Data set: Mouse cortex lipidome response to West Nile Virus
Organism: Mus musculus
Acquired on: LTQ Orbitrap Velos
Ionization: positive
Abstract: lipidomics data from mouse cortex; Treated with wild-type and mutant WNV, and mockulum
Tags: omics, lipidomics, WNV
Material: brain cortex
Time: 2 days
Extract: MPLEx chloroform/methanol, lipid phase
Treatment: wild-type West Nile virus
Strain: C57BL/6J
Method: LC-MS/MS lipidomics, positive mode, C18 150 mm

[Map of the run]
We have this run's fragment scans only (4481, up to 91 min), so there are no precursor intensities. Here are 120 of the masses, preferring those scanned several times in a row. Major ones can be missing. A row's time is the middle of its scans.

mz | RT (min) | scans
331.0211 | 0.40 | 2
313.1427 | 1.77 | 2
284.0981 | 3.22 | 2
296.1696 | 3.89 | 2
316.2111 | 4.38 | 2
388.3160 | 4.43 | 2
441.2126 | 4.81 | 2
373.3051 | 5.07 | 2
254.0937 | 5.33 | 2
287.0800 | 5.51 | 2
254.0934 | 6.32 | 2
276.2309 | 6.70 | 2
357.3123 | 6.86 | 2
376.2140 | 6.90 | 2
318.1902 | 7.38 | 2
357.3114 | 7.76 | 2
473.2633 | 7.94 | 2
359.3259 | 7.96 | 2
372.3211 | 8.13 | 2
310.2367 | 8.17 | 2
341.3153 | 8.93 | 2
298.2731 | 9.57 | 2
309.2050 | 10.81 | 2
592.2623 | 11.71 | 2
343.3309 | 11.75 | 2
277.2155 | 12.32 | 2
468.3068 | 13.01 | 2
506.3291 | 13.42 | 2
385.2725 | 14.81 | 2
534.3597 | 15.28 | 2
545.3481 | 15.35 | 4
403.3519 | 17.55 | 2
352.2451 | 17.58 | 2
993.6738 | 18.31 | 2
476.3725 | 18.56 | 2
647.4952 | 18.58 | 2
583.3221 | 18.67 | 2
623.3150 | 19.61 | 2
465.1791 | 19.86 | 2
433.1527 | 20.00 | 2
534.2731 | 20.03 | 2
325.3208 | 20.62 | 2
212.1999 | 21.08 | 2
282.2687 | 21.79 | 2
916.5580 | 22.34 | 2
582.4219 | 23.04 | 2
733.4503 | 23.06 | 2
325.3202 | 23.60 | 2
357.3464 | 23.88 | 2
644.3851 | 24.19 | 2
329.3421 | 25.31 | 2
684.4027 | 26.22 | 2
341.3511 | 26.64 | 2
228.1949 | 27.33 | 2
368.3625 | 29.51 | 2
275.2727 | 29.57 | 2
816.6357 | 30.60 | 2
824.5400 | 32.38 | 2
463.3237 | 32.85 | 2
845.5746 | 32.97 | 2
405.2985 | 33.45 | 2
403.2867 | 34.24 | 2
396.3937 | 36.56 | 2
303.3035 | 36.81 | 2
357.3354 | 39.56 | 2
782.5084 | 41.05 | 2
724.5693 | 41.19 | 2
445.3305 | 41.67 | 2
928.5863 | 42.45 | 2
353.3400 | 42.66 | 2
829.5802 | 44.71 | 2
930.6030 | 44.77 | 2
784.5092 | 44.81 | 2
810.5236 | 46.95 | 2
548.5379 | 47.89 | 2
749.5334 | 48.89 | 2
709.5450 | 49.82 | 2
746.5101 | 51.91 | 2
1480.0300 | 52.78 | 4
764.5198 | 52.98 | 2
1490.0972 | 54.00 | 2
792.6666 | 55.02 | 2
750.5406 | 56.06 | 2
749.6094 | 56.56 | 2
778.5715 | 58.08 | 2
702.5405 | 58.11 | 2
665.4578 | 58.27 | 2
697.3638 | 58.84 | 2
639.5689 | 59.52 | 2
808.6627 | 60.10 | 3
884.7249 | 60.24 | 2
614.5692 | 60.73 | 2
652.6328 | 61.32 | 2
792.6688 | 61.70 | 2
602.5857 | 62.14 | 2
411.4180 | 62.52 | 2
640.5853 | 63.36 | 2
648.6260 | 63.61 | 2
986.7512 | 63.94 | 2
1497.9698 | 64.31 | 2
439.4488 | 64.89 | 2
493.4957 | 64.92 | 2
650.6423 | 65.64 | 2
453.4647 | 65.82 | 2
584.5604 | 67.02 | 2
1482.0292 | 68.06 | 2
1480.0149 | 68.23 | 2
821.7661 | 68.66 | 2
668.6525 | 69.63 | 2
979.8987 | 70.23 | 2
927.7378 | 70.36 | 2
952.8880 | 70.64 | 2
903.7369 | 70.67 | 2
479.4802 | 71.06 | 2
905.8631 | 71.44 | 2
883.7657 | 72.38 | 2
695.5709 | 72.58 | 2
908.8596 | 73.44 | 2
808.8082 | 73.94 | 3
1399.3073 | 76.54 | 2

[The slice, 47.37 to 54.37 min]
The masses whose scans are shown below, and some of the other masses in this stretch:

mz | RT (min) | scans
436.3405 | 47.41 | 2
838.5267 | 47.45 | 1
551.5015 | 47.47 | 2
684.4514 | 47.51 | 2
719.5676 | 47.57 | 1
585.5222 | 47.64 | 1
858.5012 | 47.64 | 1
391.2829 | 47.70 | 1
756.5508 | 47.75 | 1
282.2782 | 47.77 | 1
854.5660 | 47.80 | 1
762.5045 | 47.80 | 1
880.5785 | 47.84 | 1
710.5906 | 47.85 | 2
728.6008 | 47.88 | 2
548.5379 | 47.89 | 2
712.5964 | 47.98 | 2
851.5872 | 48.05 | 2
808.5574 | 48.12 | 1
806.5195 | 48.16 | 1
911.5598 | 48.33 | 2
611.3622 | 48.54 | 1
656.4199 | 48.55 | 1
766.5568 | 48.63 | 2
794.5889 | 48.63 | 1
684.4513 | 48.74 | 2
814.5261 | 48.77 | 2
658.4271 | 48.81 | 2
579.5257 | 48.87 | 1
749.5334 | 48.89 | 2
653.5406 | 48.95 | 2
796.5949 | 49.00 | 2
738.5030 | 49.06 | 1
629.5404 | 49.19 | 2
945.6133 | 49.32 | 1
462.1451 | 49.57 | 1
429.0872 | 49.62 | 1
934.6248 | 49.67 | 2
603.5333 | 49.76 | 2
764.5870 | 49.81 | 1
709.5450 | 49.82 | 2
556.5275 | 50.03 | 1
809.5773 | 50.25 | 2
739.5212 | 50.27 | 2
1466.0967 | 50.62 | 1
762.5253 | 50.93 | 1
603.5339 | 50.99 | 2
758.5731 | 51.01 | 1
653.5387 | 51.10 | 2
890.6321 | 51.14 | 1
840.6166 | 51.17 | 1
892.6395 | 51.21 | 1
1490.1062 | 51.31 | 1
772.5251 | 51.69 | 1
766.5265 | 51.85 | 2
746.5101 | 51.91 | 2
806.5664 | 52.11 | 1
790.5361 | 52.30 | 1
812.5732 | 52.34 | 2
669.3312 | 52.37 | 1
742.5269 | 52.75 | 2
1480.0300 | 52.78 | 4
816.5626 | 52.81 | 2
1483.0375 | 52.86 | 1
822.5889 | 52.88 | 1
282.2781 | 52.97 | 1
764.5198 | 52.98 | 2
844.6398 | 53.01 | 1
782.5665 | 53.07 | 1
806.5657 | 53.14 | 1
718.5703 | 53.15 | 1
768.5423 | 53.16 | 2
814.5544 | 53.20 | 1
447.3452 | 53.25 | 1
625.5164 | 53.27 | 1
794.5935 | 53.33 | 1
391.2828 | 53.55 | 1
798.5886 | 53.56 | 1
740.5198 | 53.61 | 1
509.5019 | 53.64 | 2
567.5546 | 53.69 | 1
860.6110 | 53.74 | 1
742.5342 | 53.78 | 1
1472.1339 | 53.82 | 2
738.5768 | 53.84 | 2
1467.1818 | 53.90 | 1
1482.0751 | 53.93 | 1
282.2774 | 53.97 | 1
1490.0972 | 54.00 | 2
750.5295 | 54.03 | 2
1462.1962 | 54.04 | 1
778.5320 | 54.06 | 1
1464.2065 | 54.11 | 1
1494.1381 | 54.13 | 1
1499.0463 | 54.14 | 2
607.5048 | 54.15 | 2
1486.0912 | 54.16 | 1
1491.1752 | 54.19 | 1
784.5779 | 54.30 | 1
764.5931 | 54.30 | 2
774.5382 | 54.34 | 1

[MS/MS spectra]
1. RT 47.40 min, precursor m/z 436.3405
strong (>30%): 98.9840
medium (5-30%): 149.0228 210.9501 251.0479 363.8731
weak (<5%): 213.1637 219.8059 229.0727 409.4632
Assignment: Tentative composition C26H46NO4+. Some main peaks are unassigned, so the spectrum may be mixed.

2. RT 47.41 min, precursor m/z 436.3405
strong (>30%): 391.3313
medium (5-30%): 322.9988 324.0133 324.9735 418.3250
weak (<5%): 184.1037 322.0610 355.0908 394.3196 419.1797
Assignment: Tentative composition C26H46NO4+. A better scan would help confirm this. Some main peaks are unassigned, so the spectrum may be mixed.

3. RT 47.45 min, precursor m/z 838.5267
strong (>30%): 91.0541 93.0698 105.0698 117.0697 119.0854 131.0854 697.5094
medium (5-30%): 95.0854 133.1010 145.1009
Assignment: Tentative composition C49H75NO8P+. The selected precursor is its M+2 isotope peak.

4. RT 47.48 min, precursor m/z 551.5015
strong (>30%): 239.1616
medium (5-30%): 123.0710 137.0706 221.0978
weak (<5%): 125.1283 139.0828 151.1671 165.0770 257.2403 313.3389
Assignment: The ion is C35H67O4+. A better scan would help confirm this.

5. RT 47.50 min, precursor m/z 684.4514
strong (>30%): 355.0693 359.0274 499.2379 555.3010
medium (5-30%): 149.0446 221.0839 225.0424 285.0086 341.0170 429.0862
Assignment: Likely siloxane background ion.

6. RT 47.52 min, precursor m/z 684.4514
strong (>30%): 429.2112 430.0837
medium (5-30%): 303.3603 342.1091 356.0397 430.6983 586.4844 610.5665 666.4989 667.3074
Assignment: Likely siloxane background ion. A better scan would help confirm this.

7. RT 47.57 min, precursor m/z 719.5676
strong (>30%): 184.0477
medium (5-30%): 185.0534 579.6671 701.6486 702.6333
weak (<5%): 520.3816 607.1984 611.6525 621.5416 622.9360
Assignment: Tentative composition C39H80N2O7P+. A better scan would help confirm this.
Annotated peaks: 184.0477: C7H8N2O4+•

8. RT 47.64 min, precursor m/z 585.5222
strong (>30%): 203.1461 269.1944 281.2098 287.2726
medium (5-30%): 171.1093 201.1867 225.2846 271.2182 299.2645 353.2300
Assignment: Tentative composition C39H69O3+. A better scan would help confirm this. Some main peaks are unassigned, so the spectrum may be mixed.

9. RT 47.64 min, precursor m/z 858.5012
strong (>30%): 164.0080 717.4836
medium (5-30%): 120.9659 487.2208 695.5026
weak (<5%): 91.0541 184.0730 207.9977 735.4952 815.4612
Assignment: Likely the lipid PE 44:12 (C49H74NO8P, [M+Na]+).
Annotated peaks: 717.4836: C47H66NaO4+ | 487.2208: C25H37NaO6P+ | 207.9977: C3H8NNaO6P+ | 164.0080: C2H8NNaO4P+

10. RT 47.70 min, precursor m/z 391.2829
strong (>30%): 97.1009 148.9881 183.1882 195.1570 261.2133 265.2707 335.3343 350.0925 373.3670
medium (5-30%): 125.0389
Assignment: Tentative composition C24H39O4+. A better scan would help confirm this.

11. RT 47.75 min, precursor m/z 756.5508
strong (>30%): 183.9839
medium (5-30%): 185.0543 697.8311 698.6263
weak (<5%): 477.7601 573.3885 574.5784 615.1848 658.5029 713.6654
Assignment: Tentative composition C42H79NO8P+. A better scan would help confirm this. Some main peaks are unassigned, so the spectrum may be mixed.

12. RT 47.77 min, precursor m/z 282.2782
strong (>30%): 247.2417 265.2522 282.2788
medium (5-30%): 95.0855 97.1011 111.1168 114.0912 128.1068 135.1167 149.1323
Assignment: Tentatively the lipid FA 18:1 amide (C18H35NO, [M+H]+).
Annotated peaks: 282.2788: precursor | 265.2522: C18H33O+ (loss of NH3) | 247.2417: C18H31+ (loss of H2O + NH3) | 149.1323: C11H17+ | 135.1167: C10H15+ | 128.1068: C7H14NO+ | 114.0912: C6H12NO+ | 111.1168: C8H15+ | 97.1011: C7H13+ | 95.0855: C7H11+

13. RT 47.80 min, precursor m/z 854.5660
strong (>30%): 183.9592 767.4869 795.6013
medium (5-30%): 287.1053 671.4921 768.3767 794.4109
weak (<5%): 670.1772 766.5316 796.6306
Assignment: Tentative composition C50H81NO8P+. A better scan would help confirm this.

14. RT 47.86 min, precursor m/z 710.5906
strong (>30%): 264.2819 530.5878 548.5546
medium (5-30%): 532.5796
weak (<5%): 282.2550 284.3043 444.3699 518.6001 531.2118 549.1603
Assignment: Tentative composition C42H80NO7+.

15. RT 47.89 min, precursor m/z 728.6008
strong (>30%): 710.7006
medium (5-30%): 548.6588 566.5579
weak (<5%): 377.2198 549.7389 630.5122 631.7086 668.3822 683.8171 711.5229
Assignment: Tentative composition C42H82NO8+. Some main peaks are unassigned, so the spectrum may be mixed.

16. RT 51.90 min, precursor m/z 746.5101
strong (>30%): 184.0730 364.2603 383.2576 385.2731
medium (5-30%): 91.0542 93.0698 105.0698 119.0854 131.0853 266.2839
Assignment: Tentative composition C43H73NO7P+.
Annotated peaks: 385.2731: C25H37O3+ | 383.2576: C25H35O3+ | 364.2603: C18H39NO4P+ | 266.2839: C18H36N+ | 184.0730: C5H15NO4P+ | 131.0853: C10H11+ | 119.0854: C9H11+ | 105.0698: C8H9+ | 93.0698: C7H9+ | 91.0542: C7H7+

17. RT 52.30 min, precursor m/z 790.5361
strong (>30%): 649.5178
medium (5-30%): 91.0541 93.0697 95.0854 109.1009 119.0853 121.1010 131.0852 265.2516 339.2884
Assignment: phosphatidylethanolamine; PE 40:7; C45H76NO8P; [M+H]+. Sum composition; the individual chains are not resolved.
Annotated peaks: 649.5178: C43H69O4+ | 339.2884: C21H39O3+ | 265.2516: C18H33O+ | 131.0852: C10H11+ | 121.1010: C9H13+ | 119.0853: C9H11+ | 109.1009: C8H13+ | 95.0854: C7H11+ | 93.0697: C7H9+ | 91.0541: C7H7+

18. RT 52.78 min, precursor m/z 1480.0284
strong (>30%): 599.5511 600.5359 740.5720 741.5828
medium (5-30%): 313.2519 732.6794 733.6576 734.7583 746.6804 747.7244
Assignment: Tentative composition C82H149N2O16P2+. This ion alone may not settle the call. Some main peaks are unassigned, so the spectrum may be mixed.

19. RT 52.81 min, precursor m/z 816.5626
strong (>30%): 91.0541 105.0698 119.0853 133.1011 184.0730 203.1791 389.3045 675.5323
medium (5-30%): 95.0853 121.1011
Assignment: Small ions: 133.1011 C10H13+, 121.1011 C9H13+, 119.0853 C9H11+, 105.0698 C8H9+, 95.0853 C7H11+, 91.0541 C7H7+. Often a marker: 91.0541 (benzyl or tropylium); isomers are possible. No formula scored well. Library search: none.

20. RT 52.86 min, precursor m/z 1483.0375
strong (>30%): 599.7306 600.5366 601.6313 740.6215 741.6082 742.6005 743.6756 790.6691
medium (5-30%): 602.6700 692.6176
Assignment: Tentative composition C83H151O17P2+. The selected precursor is its M+1 isotope peak.

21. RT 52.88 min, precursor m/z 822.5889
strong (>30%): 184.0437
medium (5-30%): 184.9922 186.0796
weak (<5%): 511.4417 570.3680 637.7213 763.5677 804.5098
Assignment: Tentative composition C47H83NO8P+. The selected precursor is its M+2 isotope peak.

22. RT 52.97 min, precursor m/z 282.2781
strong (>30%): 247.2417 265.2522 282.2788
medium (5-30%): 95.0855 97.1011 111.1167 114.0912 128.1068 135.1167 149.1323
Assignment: Tentatively the lipid FA 18:1 amide (C18H35NO, [M+H]+).
Annotated peaks: 282.2788: precursor | 265.2522: C18H33O+ (loss of NH3) | 247.2417: C18H31+ (loss of H2O + NH3) | 149.1323: C11H17+ | 135.1167: C10H15+ | 128.1068: C7H14NO+ | 114.0912: C6H12NO+ | 111.1167: C8H15+ | 97.1011: C7H13+ | 95.0855: C7H11+

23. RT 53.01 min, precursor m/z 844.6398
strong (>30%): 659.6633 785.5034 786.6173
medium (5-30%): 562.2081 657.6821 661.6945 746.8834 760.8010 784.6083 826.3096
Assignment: Tentative composition C47H91NO9P+. A better scan would help confirm this.

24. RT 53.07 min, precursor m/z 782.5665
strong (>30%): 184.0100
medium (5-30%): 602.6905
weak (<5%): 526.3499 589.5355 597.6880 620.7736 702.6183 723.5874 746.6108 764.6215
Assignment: Tentative composition C44H81NO8P+.

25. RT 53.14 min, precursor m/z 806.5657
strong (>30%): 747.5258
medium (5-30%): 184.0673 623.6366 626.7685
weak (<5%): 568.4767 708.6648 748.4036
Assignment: Tentative composition C46H81NO8P+.

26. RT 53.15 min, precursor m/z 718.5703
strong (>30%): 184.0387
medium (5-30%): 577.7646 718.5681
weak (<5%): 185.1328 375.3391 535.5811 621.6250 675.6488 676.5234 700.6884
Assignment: Tentative composition C40H81NO7P+. A better scan would help confirm this.

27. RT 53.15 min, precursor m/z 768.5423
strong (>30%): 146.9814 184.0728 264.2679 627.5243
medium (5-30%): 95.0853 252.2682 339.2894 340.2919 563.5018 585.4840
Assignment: Losses from the precursor: C2H8NO4P to 627.5243. Small ions: 95.0853 C7H11+. No formula scored well. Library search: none.

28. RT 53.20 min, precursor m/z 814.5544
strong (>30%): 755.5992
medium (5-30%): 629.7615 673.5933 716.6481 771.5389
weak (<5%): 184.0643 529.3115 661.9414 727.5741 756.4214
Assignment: Tentative composition C42H82NNaO10P+. Some main peaks are unassigned, so the spectrum may be mixed.

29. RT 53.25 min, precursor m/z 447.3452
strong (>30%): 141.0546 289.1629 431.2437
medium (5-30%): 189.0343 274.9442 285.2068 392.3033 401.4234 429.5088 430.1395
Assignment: Tentative composition C28H47O4+.

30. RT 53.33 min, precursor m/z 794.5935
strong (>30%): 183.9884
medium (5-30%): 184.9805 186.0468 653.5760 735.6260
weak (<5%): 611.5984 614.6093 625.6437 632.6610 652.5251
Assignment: Tentative composition C46H83NO7P+. The selected precursor is its M+2 isotope peak.

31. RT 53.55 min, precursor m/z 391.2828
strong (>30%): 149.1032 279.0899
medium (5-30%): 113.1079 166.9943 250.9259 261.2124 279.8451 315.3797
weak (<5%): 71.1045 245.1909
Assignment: Tentative composition C24H39O4+. A better scan would help confirm this. Some main peaks are unassigned, so the spectrum may be mixed.

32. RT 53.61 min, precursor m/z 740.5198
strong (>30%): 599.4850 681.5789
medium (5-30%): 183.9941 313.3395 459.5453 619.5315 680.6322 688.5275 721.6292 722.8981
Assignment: Tentative composition C41H75NO8P+. A better scan would help confirm this.

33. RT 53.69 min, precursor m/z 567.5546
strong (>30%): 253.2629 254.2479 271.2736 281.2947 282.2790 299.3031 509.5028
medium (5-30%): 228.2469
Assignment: Ranked ion formulas (unconfirmed): C34H71N4O2+, score 0.50. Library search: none.

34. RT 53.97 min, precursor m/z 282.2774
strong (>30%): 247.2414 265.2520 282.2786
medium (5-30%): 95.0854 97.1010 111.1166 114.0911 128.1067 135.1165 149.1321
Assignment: Tentatively the lipid FA 18:1 amide (C18H35NO, [M+H]+).
Annotated peaks: 282.2786: precursor | 265.2520: C18H33O+ (loss of NH3) | 247.2414: C18H31+ (loss of H2O + NH3) | 149.1321: C11H17+ | 135.1165: C10H15+ | 128.1067: C7H14NO+ | 114.0911: C6H12NO+ | 111.1166: C8H15+ | 97.1010: C7H13+ | 95.0854: C7H11+

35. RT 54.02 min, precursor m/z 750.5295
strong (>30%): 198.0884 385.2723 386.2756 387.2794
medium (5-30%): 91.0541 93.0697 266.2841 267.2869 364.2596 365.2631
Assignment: Small ions: 93.0697 C7H9+, 91.0541 C7H7+. Often a marker: 91.0541 (benzyl or tropylium); isomers are possible. No formula scored well. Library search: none.

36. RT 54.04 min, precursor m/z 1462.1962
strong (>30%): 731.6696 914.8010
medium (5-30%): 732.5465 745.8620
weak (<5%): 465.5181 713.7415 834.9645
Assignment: Tentative composition C82H167N4O12P2+. This ion alone may not settle the call. Some main peaks are unassigned, so the spectrum may be mixed.

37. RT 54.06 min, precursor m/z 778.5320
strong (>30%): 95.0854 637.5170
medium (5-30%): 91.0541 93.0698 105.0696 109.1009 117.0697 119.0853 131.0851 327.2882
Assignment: The ion is C44H77NO8P+. Likely class: Glycerophospholipids.
Annotated peaks: 637.5170: C42H69O4+ | 327.2882: C20H39O3+ | 131.0851: C10H11+ | 119.0853: C9H11+ | 117.0697: C9H9+ | 109.1009: C8H13+ | 105.0696: C8H9+ | 95.0854: C7H11+ | 93.0698: C7H9+ | 91.0541: C7H7+

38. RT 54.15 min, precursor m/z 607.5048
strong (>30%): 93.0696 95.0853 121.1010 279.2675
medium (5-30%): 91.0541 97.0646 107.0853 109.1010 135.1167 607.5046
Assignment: Tentative composition C41H67O3+.
Annotated peaks: 607.5046: precursor | 279.2675: C19H35O+ | 135.1167: C10H15+ | 121.1010: C9H13+ | 109.1010: C8H13+ | 107.0853: C8H11+ | 97.0646: C6H9O+ | 95.0853: C7H11+ | 93.0696: C7H9+ | 91.0541: C7H7+

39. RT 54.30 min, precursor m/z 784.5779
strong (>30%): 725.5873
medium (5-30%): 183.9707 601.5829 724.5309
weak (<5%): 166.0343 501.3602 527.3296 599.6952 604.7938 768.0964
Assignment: Tentative composition C44H83NO8P+. A better scan would help confirm this.

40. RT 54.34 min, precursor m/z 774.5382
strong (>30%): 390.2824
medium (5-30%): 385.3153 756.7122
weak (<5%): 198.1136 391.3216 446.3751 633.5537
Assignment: The ion is C45H77NO7P+. A better scan would help confirm this.

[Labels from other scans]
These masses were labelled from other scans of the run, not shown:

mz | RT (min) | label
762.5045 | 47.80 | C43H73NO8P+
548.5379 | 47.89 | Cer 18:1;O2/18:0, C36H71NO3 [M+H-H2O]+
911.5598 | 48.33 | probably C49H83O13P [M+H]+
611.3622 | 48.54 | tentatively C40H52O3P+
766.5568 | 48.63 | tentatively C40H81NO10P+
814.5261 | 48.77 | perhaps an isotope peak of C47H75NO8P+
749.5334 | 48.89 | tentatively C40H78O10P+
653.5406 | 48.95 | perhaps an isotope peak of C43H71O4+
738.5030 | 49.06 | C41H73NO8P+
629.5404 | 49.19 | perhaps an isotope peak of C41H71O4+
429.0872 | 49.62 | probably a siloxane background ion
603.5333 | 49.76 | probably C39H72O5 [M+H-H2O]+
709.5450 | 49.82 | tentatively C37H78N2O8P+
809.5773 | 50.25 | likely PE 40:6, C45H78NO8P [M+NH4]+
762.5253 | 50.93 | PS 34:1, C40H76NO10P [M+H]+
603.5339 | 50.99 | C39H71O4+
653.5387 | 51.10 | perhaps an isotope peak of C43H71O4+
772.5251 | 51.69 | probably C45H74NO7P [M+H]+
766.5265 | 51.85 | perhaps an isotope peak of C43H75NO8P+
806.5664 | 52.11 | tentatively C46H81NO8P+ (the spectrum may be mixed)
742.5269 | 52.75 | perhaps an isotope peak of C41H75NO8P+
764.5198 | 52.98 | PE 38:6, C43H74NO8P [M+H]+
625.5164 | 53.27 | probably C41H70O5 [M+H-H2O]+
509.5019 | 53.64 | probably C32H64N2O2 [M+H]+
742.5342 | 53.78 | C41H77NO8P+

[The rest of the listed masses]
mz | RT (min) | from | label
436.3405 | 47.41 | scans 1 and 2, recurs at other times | tentatively C26H46NO4+ (the spectrum may be mixed) (perhaps background, or a peak's tail)
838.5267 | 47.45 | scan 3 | perhaps an isotope peak of C49H75NO8P+
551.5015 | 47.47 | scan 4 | probably C35H67O4+
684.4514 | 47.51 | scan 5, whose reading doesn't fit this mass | unknown
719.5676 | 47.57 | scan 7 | tentatively C39H80N2O7P+
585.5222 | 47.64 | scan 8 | tentatively C39H69O3+ (the spectrum may be mixed)
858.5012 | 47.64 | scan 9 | likely PE 44:12, C49H74NO8P [M+Na]+
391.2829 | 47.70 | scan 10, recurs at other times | tentatively C24H39O4+ (perhaps background, or a peak's tail)
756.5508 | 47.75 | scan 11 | tentatively C42H79NO8P+ (the spectrum may be mixed)
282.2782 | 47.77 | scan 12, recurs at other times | tentatively FA 18:1 amide, C18H35NO [M+H]+, usually a lab contaminant (perhaps background, or a peak's tail)
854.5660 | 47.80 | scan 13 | tentatively C50H81NO8P+
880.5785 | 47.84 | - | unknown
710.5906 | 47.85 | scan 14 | tentatively C42H80NO7+
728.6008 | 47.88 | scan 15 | tentatively C42H82NO8+ (the spectrum may be mixed)
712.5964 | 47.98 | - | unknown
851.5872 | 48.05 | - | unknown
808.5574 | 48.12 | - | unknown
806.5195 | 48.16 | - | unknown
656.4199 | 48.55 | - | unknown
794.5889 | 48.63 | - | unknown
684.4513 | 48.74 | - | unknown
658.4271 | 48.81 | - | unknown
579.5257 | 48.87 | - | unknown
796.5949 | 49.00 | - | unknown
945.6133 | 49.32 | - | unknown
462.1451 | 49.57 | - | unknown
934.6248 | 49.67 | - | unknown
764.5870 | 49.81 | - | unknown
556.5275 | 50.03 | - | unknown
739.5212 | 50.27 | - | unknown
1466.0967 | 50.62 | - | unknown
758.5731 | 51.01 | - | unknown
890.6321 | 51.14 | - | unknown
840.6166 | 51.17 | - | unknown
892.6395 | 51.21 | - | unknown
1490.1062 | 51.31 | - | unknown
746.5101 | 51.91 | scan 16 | tentatively C43H73NO7P+
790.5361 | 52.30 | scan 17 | PE 40:7, C45H76NO8P [M+H]+
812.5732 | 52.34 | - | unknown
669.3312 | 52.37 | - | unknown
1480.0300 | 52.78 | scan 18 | tentatively C82H149N2O16P2+ (the spectrum may be mixed)
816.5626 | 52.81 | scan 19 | unknown
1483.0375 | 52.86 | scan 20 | perhaps an isotope peak of C83H151O17P2+
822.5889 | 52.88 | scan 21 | perhaps an isotope peak of C47H83NO8P+
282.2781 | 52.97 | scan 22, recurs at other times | tentatively FA 18:1 amide, C18H35NO [M+H]+, usually a lab contaminant (perhaps background, or a peak's tail)
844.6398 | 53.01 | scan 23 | tentatively C47H91NO9P+
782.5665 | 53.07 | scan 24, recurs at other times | tentatively C44H81NO8P+ (perhaps background, or a peak's tail)
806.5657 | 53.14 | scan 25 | tentatively C46H81NO8P+
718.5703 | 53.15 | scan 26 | tentatively C40H81NO7P+
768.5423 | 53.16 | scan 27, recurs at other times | unknown (perhaps background, or a peak's tail)
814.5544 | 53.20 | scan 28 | tentatively C42H82NNaO10P+ (the spectrum may be mixed)
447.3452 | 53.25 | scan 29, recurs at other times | tentatively C28H47O4+ (perhaps background, or a peak's tail)
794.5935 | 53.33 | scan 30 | perhaps an isotope peak of C46H83NO7P+
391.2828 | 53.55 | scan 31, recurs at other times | tentatively C24H39O4+ (the spectrum may be mixed) (perhaps background, or a peak's tail)
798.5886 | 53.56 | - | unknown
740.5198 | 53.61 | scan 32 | tentatively C41H75NO8P+
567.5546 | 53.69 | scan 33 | unknown
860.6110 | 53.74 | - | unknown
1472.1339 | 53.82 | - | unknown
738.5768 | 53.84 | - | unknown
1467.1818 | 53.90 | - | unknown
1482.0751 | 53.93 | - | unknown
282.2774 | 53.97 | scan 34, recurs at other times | tentatively FA 18:1 amide, C18H35NO [M+H]+, usually a lab contaminant (perhaps background, or a peak's tail)
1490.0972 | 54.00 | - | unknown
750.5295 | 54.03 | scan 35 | unknown
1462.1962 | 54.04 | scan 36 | tentatively C82H167N4O12P2+ (the spectrum may be mixed)
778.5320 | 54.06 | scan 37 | C44H77NO8P+
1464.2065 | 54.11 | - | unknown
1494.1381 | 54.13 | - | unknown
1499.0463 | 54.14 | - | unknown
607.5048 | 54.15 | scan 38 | tentatively C41H67O3+
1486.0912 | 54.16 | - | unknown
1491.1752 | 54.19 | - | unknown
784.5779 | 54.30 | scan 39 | tentatively C44H83NO8P+
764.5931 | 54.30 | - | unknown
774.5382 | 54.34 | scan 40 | probably C45H77NO7P+